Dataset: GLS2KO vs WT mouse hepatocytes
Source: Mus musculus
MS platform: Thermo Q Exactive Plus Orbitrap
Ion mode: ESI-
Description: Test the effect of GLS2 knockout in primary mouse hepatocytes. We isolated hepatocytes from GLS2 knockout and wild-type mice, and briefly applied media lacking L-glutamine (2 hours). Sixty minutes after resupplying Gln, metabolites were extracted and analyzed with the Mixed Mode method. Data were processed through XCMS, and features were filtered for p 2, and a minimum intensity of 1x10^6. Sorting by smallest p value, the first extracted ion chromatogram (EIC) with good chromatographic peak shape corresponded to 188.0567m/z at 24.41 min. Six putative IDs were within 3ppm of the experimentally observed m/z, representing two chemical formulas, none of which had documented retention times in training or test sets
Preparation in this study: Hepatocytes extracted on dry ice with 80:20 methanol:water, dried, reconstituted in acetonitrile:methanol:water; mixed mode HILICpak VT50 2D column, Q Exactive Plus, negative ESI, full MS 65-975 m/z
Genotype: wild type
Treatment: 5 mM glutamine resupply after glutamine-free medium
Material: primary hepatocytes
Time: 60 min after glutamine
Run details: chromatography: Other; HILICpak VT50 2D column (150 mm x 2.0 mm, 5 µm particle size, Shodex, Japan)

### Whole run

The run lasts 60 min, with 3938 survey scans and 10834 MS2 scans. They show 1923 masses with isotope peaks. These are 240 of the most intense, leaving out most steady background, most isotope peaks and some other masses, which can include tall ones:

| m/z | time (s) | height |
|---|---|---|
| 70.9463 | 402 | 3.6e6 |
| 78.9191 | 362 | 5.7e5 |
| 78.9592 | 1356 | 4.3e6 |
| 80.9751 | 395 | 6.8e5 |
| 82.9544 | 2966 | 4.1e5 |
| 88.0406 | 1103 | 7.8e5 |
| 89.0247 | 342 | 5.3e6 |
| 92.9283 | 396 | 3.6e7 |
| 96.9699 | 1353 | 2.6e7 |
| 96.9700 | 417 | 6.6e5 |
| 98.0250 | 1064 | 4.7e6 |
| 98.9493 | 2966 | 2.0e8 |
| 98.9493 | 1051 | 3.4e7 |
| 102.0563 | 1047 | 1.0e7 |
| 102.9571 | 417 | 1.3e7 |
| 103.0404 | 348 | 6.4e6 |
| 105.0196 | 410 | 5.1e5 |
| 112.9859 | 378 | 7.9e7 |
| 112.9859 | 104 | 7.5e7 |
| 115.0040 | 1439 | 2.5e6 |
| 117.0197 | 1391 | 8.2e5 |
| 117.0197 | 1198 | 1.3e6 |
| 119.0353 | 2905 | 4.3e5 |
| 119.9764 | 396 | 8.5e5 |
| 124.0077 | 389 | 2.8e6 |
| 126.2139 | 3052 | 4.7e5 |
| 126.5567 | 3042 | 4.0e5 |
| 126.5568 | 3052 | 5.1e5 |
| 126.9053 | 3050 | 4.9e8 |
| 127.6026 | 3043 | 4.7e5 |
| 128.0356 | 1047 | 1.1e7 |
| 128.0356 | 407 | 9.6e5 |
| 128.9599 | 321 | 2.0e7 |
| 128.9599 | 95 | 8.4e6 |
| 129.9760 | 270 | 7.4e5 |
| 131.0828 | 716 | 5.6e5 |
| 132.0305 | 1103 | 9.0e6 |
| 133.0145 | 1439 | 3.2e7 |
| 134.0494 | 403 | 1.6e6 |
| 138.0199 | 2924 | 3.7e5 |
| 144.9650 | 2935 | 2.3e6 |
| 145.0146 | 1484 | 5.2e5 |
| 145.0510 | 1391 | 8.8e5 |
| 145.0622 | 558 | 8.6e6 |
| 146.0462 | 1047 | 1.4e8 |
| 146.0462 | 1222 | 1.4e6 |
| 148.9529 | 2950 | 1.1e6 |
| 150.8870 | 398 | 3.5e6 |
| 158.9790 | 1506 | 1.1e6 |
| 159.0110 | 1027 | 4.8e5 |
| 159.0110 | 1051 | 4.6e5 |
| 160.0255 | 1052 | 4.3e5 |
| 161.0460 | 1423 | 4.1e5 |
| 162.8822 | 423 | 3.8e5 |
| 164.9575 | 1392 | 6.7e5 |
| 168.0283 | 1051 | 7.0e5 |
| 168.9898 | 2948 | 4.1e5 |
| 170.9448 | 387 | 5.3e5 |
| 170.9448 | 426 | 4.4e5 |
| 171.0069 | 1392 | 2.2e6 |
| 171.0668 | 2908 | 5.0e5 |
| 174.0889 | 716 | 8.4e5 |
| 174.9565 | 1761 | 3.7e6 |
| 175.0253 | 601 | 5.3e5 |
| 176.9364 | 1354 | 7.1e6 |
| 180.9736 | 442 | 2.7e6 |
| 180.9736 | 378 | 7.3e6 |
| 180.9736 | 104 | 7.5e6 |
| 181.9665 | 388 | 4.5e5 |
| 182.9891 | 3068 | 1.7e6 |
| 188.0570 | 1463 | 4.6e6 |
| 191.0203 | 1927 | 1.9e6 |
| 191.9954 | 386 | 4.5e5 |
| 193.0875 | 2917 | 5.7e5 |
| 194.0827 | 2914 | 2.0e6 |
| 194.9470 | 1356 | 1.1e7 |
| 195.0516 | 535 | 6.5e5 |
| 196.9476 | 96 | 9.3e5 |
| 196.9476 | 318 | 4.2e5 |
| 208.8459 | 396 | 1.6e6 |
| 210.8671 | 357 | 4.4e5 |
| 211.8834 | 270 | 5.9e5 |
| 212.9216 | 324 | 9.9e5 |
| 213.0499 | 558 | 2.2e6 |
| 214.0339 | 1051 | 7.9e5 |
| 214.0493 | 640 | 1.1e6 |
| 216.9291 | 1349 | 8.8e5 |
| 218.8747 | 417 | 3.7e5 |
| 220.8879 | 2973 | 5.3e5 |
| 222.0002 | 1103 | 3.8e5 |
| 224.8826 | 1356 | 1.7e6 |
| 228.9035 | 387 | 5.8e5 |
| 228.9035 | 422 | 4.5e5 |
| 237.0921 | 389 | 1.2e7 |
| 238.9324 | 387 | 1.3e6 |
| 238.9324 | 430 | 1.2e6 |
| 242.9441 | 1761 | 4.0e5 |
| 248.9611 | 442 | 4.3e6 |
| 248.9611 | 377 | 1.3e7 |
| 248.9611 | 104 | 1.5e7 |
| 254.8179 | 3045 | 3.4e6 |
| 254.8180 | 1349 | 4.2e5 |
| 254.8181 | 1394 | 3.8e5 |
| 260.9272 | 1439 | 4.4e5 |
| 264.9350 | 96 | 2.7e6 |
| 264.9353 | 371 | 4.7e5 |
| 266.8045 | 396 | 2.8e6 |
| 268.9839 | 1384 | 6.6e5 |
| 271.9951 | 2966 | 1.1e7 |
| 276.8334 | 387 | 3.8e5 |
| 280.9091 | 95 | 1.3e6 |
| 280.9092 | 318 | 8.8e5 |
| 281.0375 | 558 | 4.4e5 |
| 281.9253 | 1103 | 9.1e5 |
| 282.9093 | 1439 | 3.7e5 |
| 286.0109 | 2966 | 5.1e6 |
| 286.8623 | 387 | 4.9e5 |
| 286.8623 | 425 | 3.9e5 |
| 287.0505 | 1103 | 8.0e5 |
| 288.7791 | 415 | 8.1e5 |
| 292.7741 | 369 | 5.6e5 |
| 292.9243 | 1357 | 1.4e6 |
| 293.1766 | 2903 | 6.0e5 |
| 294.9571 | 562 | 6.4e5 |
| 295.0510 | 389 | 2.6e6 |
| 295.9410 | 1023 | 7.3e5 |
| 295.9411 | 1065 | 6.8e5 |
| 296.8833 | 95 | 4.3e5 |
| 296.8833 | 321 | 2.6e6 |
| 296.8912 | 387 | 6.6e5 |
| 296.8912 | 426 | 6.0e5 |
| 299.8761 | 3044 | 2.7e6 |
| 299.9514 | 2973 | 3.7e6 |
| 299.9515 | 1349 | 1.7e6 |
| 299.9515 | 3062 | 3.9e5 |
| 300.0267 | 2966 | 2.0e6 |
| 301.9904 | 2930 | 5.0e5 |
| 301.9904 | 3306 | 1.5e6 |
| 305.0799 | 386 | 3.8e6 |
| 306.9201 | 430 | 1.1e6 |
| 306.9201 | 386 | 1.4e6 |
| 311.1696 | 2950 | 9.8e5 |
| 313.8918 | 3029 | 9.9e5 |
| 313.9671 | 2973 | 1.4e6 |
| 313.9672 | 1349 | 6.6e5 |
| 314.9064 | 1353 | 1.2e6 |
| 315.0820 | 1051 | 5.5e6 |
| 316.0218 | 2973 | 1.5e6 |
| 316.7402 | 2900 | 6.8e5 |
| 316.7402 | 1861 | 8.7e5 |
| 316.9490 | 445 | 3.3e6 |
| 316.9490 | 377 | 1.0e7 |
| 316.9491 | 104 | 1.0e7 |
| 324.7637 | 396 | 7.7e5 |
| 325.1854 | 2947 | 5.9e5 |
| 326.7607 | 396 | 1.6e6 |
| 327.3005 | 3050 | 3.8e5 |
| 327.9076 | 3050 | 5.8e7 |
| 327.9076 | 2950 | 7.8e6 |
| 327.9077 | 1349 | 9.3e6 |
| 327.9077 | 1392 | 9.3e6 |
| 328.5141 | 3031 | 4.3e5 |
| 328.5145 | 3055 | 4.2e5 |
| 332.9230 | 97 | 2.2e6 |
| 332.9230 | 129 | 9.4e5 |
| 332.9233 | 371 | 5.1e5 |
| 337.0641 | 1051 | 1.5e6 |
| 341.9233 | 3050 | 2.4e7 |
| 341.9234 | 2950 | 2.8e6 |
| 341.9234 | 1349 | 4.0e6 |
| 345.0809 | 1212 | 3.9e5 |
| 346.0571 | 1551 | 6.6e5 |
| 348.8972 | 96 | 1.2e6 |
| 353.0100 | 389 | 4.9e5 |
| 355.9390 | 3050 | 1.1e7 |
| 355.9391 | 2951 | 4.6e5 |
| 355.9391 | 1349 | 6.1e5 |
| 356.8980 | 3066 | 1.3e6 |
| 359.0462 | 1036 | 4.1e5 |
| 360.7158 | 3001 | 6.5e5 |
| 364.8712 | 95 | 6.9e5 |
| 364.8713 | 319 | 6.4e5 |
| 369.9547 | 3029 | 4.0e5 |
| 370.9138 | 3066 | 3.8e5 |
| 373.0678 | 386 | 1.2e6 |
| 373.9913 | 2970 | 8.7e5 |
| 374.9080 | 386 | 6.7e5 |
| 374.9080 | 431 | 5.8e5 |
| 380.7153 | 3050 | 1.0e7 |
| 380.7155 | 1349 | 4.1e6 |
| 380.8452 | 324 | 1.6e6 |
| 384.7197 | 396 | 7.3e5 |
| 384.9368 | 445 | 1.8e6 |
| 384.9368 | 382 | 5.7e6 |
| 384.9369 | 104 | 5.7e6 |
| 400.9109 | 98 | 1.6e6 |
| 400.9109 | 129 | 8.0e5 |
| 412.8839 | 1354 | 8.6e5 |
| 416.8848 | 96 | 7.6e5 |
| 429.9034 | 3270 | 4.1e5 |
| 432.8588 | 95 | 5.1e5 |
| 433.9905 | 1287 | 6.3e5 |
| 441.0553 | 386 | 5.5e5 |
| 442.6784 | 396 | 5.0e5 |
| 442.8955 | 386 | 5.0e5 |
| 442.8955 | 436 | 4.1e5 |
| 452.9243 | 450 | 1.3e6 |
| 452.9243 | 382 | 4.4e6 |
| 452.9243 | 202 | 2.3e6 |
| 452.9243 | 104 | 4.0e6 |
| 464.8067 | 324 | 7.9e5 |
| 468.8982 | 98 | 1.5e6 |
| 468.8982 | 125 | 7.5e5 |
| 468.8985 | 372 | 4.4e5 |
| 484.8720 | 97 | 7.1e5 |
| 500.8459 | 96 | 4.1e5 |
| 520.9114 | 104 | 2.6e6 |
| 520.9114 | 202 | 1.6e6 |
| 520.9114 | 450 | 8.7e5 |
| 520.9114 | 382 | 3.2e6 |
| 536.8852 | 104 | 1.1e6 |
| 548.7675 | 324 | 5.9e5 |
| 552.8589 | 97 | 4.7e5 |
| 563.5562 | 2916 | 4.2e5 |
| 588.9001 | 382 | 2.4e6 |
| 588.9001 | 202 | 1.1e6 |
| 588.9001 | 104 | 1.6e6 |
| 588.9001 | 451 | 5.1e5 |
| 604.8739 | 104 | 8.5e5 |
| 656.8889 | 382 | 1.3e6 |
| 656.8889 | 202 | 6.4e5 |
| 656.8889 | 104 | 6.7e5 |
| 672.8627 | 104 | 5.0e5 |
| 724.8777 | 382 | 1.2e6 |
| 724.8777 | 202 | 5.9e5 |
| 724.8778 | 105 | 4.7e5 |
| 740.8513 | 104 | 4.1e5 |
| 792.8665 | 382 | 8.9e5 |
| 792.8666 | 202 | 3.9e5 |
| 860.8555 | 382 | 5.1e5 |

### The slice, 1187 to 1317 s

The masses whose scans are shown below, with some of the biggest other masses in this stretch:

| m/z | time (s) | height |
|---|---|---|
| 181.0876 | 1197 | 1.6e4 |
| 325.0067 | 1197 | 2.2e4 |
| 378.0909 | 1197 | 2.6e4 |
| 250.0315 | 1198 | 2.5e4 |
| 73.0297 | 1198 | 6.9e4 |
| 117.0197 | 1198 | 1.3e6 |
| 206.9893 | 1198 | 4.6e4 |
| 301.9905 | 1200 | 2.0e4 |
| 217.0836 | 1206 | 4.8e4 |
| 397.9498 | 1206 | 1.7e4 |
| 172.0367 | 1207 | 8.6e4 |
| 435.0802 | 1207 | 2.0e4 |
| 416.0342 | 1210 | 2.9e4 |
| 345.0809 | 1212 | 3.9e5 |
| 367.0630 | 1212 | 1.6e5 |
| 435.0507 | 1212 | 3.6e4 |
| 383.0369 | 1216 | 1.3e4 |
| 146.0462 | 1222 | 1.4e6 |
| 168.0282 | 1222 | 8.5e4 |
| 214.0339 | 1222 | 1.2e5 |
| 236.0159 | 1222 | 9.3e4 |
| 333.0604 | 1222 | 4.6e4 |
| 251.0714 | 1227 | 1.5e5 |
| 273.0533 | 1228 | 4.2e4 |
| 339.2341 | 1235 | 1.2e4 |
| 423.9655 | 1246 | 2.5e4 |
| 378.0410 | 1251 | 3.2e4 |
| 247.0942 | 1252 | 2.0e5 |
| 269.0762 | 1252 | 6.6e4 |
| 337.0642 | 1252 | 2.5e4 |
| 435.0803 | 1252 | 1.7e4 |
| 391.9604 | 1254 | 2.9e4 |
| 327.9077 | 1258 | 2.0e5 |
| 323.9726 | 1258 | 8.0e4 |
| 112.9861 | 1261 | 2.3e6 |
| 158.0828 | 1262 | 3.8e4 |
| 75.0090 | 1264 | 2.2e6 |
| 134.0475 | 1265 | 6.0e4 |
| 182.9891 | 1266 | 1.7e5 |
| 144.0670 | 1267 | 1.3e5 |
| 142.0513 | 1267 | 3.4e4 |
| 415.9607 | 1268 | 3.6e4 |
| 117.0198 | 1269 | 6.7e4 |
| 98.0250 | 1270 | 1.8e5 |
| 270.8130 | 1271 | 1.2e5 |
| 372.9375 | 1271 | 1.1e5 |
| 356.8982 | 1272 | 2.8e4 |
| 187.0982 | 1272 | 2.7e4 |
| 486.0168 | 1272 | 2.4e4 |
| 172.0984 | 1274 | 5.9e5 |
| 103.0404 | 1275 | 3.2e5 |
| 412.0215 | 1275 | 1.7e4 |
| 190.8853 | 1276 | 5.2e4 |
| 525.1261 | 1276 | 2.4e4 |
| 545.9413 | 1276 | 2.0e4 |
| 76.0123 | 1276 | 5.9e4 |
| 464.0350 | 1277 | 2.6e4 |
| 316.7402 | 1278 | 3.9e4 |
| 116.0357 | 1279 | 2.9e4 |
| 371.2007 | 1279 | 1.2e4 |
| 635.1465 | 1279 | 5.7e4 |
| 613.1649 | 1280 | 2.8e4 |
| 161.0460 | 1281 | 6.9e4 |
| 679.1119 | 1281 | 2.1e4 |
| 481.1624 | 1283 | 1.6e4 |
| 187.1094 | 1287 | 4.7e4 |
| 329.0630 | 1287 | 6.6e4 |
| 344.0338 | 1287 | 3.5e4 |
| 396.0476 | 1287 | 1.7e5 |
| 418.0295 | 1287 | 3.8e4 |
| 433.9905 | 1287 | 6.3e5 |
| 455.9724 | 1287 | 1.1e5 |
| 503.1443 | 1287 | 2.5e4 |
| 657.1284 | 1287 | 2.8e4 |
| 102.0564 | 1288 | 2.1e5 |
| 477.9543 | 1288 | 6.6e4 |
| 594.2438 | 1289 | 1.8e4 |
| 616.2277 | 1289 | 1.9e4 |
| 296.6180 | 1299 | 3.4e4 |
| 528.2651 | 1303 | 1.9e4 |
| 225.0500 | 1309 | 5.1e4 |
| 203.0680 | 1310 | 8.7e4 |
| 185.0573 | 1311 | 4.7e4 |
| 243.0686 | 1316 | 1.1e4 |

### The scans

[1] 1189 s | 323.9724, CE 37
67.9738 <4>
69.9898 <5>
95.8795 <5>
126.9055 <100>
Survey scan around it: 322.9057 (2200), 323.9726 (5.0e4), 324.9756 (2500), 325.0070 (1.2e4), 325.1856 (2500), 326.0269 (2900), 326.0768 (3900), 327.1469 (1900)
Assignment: Reads as inorganic or metal-containing ion. (p = 0.65)

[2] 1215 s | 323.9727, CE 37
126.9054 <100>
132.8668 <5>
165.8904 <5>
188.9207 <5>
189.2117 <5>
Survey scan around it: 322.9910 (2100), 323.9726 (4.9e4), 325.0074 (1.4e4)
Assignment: Reads as inorganic or metal-containing ion. (p = 0.65)

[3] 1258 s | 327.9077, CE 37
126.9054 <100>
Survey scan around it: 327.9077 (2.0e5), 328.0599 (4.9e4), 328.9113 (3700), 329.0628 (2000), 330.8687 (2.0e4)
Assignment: Reads as inorganic or metal-containing ion. (p = 0.65)

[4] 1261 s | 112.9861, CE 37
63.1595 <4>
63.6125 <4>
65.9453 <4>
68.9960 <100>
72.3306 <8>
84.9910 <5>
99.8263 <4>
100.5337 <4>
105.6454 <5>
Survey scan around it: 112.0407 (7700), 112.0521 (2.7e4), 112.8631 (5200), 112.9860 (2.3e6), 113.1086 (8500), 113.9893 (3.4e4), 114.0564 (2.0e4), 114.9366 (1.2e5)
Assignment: Tentatively Trifluoroacetic acid, O=C(O)C(F)(F)F or a related isomer (C2HF3O2, [M-H]-). (p = 0.52).
Possible structures for C2HF3O2 [M-H]- (probability): Trifluoroacetic acid, O=C(O)C(F)(F)F 48%; not listed 52%
Assigned peaks: 68.9960 = CF3-; 84.9910 = CF3O-

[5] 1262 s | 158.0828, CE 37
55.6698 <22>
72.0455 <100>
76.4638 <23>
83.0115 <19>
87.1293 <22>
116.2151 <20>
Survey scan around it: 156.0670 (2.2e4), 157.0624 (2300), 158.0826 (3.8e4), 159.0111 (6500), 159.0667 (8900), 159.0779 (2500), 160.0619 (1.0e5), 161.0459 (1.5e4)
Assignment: The ion is C7H12NO3-. This scan alone may not settle the call. Some main peaks are unassigned, so the spectrum may be mixed.

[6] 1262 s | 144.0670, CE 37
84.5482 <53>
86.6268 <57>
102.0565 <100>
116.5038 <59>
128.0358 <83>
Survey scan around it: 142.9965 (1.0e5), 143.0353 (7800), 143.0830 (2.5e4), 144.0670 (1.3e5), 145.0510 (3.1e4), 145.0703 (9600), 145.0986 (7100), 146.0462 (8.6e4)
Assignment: Ion C6H10NO3-, likely [M-H]- of C6H11NO3; structure open. (p = 0.96).
Possible structures for C6H11NO3 [M-H]- (probability): 4-acetamidobutanoate, CC(=O)NCCCC(=O)O 8%; 2-acetamidobutanoic acid, CCC(NC(C)=O)C(=O)O 7%; not listed 85%
Assigned peaks: 102.0565 = C4H8NO2-; 128.0358 = C5H6NO3-

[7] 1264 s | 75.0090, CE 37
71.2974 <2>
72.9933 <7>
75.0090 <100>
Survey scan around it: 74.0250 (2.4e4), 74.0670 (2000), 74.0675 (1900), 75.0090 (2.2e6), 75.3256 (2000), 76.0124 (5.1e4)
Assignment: The ion is C2H3O3-. This scan alone may not settle the call.

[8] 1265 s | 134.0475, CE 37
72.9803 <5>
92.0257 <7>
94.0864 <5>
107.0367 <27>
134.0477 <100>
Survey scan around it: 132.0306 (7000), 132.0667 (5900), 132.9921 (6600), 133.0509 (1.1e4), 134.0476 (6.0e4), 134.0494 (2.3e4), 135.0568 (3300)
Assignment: Tentatively Adenine, Nc1nc[nH]c2ncnc1-2 or a related isomer (C5H5N5, [M-H]-). (p = 0.65).
Possible structures for C5H5N5 [M-H]- (probability): Adenine, Nc1nc[nH]c2ncnc1-2 34%; 3H-imidazo[4,5-b]pyrazin-5-amine, Nc1cnc2nc[nH]c2n1 5%; 2-Aminopurine, Nc1ncc2[nH]cnc2n1 5%; 4-amino-1H-imidazole-5-carboximidoyl isocyanide, [C-]#[N+]C(=N)c1[nH]cnc1N 4%; not listed 52%
Assigned peaks: 92.0257 = C4H2N3-; 107.0367 = C4H3N4-; 134.0477 = C5H4N5- (precursor)

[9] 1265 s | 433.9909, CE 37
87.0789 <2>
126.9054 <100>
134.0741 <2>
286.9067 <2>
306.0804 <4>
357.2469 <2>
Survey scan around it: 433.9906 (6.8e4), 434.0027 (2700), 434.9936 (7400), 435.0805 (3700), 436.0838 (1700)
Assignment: Reads as inorganic or metal-containing ion. (p = 0.65)

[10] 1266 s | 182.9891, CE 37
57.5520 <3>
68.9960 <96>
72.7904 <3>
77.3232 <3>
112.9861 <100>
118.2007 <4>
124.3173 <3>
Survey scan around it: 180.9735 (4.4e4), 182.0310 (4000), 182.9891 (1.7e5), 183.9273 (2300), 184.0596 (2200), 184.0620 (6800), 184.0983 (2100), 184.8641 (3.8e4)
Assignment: The ion is C3HF6O2-. This scan alone may not settle the call. (p = 0.93).
Assigned peaks: 68.9960 = CF3-; 112.9861 = C2F3O2-

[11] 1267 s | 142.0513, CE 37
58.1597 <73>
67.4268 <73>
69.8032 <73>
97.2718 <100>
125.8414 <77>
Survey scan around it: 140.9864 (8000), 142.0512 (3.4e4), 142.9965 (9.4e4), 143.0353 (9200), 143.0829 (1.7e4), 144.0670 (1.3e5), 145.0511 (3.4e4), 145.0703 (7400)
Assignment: The ion is C6H8NO3-. This scan alone may not settle the call. Some main peaks are unassigned, so the spectrum may be mixed.

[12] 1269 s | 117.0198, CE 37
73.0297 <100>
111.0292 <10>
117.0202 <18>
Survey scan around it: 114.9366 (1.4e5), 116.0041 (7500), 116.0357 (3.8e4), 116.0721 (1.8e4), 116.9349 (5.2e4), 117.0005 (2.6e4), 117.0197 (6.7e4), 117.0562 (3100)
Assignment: The ion is C4H5O4-. This scan alone may not settle the call. (p = 0.98) The spectrum may be mixed.
Assigned peaks: 73.0297 = C3H5O2-; 117.0202 = C4H5O4- (precursor)

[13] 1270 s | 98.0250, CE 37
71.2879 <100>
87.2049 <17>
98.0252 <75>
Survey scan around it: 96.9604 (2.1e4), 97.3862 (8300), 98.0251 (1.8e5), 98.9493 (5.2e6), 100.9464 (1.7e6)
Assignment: Tentative composition C4H4NO2-. Another ion of the same compound would help confirm this. Some main peaks are unassigned, so the spectrum may be mixed.

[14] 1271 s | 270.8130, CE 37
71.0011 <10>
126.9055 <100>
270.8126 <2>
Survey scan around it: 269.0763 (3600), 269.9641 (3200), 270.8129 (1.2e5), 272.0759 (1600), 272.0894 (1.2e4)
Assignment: Reads as inorganic or metal-containing ion. (p = 0.65)

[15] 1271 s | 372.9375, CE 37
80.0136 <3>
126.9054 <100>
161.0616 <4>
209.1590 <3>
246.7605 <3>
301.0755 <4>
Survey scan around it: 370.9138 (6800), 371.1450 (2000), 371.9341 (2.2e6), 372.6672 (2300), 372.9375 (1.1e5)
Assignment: Reads as inorganic or metal-containing ion. (p = 0.65)

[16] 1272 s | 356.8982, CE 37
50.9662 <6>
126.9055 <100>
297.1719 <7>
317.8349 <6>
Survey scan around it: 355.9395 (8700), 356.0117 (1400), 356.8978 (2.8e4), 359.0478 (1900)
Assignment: Reads as inorganic or metal-containing ion. (p = 0.65)

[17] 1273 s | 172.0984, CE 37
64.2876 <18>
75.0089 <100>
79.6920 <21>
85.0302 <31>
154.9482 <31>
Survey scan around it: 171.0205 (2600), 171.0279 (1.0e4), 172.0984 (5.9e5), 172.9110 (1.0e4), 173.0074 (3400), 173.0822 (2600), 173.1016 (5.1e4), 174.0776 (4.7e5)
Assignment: Ion C8H14NO3-, likely [M-H]- of C8H15NO3; structure open. (p = 0.88).
Assigned peaks: 75.0089 = C2H3O3-; 85.0302 = C4H5O2-

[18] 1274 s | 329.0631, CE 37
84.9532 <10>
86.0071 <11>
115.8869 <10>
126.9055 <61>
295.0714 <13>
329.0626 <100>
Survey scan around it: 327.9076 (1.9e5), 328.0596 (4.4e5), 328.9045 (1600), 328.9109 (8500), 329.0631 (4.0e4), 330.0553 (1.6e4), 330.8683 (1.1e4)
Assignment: Reads as inorganic or metal-containing ion. (p = 0.65)

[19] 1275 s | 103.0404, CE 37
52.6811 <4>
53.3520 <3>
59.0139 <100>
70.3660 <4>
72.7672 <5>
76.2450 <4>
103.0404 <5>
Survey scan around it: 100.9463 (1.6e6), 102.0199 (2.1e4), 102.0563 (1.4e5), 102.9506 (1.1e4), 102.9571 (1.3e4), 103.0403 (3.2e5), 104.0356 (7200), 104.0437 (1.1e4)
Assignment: The ion is C4H7O3-. This scan alone may not settle the call. (p = 0.98).
Assigned peaks: 59.0139 = C2H3O2-; 103.0404 = C4H7O3- (precursor)

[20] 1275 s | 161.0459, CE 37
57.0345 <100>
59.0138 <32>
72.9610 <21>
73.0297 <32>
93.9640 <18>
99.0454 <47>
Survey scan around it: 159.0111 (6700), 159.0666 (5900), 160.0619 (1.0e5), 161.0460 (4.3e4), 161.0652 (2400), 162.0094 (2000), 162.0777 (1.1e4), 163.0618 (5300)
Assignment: The ion is C6H9O5-. (p = 1.00). Likely class: Fatty Acyls.
Assigned peaks: 57.0345 = C3H5O-; 59.0138 = C2H3O2-; 73.0297 = C3H5O2-; 99.0454 = C5H7O2-

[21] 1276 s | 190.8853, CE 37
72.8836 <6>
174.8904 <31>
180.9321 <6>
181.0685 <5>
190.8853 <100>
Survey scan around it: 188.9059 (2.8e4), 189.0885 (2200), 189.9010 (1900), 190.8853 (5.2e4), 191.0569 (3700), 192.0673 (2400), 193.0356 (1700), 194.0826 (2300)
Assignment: Reads as inorganic or metal-containing ion. (p = 0.65)

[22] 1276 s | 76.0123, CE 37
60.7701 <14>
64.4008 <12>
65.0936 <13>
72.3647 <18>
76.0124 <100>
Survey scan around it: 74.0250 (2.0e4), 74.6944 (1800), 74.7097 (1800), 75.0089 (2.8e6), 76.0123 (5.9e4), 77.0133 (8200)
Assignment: The ion is C2H3O3-. What was isolated is the M+1 isotope of that ion.

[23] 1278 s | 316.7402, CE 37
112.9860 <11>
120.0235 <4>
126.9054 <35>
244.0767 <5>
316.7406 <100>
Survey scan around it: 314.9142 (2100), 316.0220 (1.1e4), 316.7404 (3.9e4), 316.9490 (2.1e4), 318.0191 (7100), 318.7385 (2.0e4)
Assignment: Reads as inorganic or metal-containing ion. (p = 0.65)

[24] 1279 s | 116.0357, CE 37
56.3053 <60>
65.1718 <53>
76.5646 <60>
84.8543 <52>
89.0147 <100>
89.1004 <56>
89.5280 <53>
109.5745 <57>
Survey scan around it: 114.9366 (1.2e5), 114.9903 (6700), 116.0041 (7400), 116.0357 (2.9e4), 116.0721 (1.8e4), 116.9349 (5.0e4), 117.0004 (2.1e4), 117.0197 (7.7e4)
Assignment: Tentative composition C4H6NO3-. Some main peaks are unassigned, so the spectrum may be mixed. The spectrum may be mixed.

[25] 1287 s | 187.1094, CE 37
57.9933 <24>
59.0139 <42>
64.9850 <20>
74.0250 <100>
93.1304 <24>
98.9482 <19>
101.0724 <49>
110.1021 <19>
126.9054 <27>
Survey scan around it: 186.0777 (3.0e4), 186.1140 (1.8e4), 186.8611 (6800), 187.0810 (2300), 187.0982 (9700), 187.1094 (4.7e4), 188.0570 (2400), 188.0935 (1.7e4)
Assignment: Ion C8H15N2O3-, likely [M-H]- of C8H16N2O3; structure open. (p = 0.96).
Assigned peaks: 57.9933 = CNO2-; 59.0139 = C2H3O2-; 74.0250 = C2H4NO2-; 101.0724 = C4H9N2O-

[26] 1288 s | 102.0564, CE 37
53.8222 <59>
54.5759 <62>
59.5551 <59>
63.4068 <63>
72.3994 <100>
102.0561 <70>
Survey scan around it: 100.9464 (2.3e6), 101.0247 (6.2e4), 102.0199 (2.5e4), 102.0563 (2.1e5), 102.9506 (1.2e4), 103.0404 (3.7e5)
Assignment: Tentative composition C4H8NO2-. May be an in-source fragment. Some main peaks are unassigned, so the spectrum may be mixed.

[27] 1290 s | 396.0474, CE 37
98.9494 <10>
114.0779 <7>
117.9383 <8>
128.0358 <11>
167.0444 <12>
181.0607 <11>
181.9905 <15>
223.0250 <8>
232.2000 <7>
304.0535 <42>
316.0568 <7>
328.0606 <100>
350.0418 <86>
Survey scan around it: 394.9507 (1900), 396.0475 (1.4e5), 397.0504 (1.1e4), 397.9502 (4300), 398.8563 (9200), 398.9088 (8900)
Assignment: Losses from the precursor: CH2O2 to 350.0418.

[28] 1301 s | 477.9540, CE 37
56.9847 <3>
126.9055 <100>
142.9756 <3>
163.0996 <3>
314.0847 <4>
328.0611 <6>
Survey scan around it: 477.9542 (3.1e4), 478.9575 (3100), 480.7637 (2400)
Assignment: Reads as inorganic or metal-containing ion. (p = 0.65)

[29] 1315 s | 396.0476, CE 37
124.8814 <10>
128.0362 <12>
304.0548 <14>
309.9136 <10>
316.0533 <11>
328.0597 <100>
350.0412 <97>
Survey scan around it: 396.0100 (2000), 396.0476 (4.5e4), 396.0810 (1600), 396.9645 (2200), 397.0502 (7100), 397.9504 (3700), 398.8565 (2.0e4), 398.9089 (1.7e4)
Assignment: Losses from the precursor: CH2O2 to 350.0412.

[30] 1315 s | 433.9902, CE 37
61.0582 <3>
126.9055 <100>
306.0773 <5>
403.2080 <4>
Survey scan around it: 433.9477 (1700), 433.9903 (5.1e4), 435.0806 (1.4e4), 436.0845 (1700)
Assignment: Reads as inorganic or metal-containing ion. (p = 0.65)

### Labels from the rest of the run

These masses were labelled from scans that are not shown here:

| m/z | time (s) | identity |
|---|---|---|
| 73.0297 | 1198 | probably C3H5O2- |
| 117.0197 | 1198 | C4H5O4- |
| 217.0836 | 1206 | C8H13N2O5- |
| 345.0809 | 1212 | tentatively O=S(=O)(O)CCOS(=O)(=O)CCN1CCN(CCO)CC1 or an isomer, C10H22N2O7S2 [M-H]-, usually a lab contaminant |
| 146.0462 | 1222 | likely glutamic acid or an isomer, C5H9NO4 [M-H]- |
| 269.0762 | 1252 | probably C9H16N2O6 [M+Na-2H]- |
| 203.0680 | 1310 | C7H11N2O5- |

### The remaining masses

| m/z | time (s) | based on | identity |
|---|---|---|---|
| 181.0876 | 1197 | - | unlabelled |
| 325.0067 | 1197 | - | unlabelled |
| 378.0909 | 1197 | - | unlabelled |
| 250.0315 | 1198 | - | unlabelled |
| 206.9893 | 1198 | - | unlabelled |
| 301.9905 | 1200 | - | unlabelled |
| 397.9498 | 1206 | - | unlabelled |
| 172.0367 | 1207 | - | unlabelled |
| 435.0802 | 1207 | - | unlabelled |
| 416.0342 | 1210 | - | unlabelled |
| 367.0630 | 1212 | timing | probably [M+Na-2H]- of the molecule that gives 345.0809 (tentatively O=S(=O)(O)CCOS(=O)(=O)CCN1CCN(CCO)CC1 or an isomer), usually a lab contaminant |
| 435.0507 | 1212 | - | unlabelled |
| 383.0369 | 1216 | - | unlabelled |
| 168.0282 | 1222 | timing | probably [M+Na-2H]- of the molecule that gives 146.0462 (likely glutamic acid or an isomer) |
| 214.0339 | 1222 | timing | probably [M-H+HCOONa]- of the molecule that gives 146.0462 (likely glutamic acid or an isomer) |
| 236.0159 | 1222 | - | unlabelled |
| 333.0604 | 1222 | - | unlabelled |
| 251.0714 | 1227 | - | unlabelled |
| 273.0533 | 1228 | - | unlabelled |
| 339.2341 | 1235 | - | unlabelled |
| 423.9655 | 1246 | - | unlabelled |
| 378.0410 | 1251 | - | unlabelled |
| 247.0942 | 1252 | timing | probably [M-H]- of the molecule that gives 269.0762 (C9H16N2O6) |
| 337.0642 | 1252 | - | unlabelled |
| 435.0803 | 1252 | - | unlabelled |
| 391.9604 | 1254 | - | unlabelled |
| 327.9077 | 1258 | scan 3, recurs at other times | probably an inorganic or metal-containing ion (perhaps background, or a peak's tail) |
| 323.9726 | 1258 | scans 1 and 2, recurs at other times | probably an inorganic or metal-containing ion (perhaps background, or a peak's tail) |
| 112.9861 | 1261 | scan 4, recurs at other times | tentatively Trifluoroacetic acid or an isomer, C2HF3O2 [M-H]-, usually a lab contaminant (perhaps background, or a peak's tail) |
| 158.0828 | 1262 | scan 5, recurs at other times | probably C7H12NO3- (the spectrum may be mixed) (perhaps background, or a peak's tail) |
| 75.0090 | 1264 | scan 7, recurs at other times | probably C2H3O3- (perhaps background, or a peak's tail) |
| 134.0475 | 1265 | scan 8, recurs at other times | tentatively Adenine or an isomer, C5H5N5 [M-H]- (perhaps background, or a peak's tail) |
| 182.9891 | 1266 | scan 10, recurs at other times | probably C3HF6O2- (perhaps background, or a peak's tail) |
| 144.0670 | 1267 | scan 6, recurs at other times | probably C6H11NO3 [M-H]- (perhaps background, or a peak's tail) |
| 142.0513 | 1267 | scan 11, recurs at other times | probably C6H8NO3- (the spectrum may be mixed) (perhaps background, or a peak's tail) |
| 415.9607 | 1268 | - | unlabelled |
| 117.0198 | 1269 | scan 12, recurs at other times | probably C4H5O4- (the spectrum may be mixed) (perhaps background, or a peak's tail) |
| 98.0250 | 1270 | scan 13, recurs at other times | tentatively C4H4NO2- (the spectrum may be mixed) (perhaps background, or a peak's tail) |
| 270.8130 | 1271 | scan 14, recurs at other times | probably an inorganic or metal-containing ion (perhaps background, or a peak's tail) |
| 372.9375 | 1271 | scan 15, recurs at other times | probably an inorganic or metal-containing ion (perhaps background, or a peak's tail) |
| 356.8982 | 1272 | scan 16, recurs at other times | probably an inorganic or metal-containing ion (perhaps background, or a peak's tail) |
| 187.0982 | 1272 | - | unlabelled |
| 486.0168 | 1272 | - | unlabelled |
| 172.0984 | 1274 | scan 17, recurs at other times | probably C8H15NO3 [M-H]- (perhaps background, or a peak's tail) |
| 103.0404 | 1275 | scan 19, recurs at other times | probably C4H7O3- (perhaps background, or a peak's tail) |
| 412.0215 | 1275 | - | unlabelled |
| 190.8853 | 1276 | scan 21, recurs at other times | probably an inorganic or metal-containing ion (perhaps background, or a peak's tail) |
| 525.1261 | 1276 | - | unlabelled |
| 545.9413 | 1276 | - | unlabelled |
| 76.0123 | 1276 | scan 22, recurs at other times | perhaps an isotope peak of C2H3O3- (perhaps background, or a peak's tail) |
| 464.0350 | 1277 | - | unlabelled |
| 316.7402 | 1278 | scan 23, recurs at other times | probably an inorganic or metal-containing ion (perhaps background, or a peak's tail) |
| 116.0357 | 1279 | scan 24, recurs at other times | tentatively C4H6NO3- (the spectrum may be mixed) (perhaps background, or a peak's tail) |
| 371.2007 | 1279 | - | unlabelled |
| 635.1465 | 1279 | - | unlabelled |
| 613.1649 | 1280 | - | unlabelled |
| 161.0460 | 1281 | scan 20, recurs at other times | C6H9O5- (perhaps background, or a peak's tail) |
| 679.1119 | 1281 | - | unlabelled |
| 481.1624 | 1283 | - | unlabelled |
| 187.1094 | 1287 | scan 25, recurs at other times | probably C8H16N2O3 [M-H]- (perhaps background, or a peak's tail) |
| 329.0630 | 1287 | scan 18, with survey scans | probably an isotope peak of 328.0597 |
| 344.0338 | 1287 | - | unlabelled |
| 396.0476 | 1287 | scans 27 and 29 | unlabelled |
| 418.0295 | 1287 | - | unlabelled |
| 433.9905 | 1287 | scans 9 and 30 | probably an inorganic or metal-containing ion |
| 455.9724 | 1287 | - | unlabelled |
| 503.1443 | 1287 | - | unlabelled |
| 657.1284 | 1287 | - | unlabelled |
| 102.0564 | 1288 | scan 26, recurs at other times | tentatively C4H8NO2- (the spectrum may be mixed) (perhaps background, or a peak's tail) |
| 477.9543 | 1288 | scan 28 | probably an inorganic or metal-containing ion |
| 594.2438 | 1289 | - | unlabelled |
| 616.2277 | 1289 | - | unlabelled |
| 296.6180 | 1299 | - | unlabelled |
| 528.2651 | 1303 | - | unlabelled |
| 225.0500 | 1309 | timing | probably [M+Na-2H]- of the molecule that gives 203.0680 (C7H12N2O5) |
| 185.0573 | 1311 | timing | probably [M-H-H2O]- of the molecule that gives 203.0680 (C7H12N2O5) |
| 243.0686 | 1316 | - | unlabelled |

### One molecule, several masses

- At 1212 s, 2 masses probably come from one molecule, tentatively O=S(=O)(O)CCOS(=O)(=O)CCN1CCN(CCO)CC1 or an isomer (C10H22N2O7S2), usually a lab contaminant: 345.0809 [M-H]- and 367.0630 [M+Na-2H]-.
- At 1222 s, 3 masses probably come from one molecule, likely glutamic acid or an isomer (C5H9NO4): 146.0462 [M-H]-, 168.0282 [M+Na-2H]- and 214.0339 [M-H+HCOONa]-.
- At 1252 s, 2 masses probably come from one molecule, C9H16N2O6: 269.0762 [M+Na-2H]- and 247.0942 [M-H]-.
- At 1310 s, 3 masses probably come from one molecule, C7H12N2O5: 203.0680 [M-H]-, 225.0500 [M+Na-2H]- and 185.0573 [M-H-H2O]-.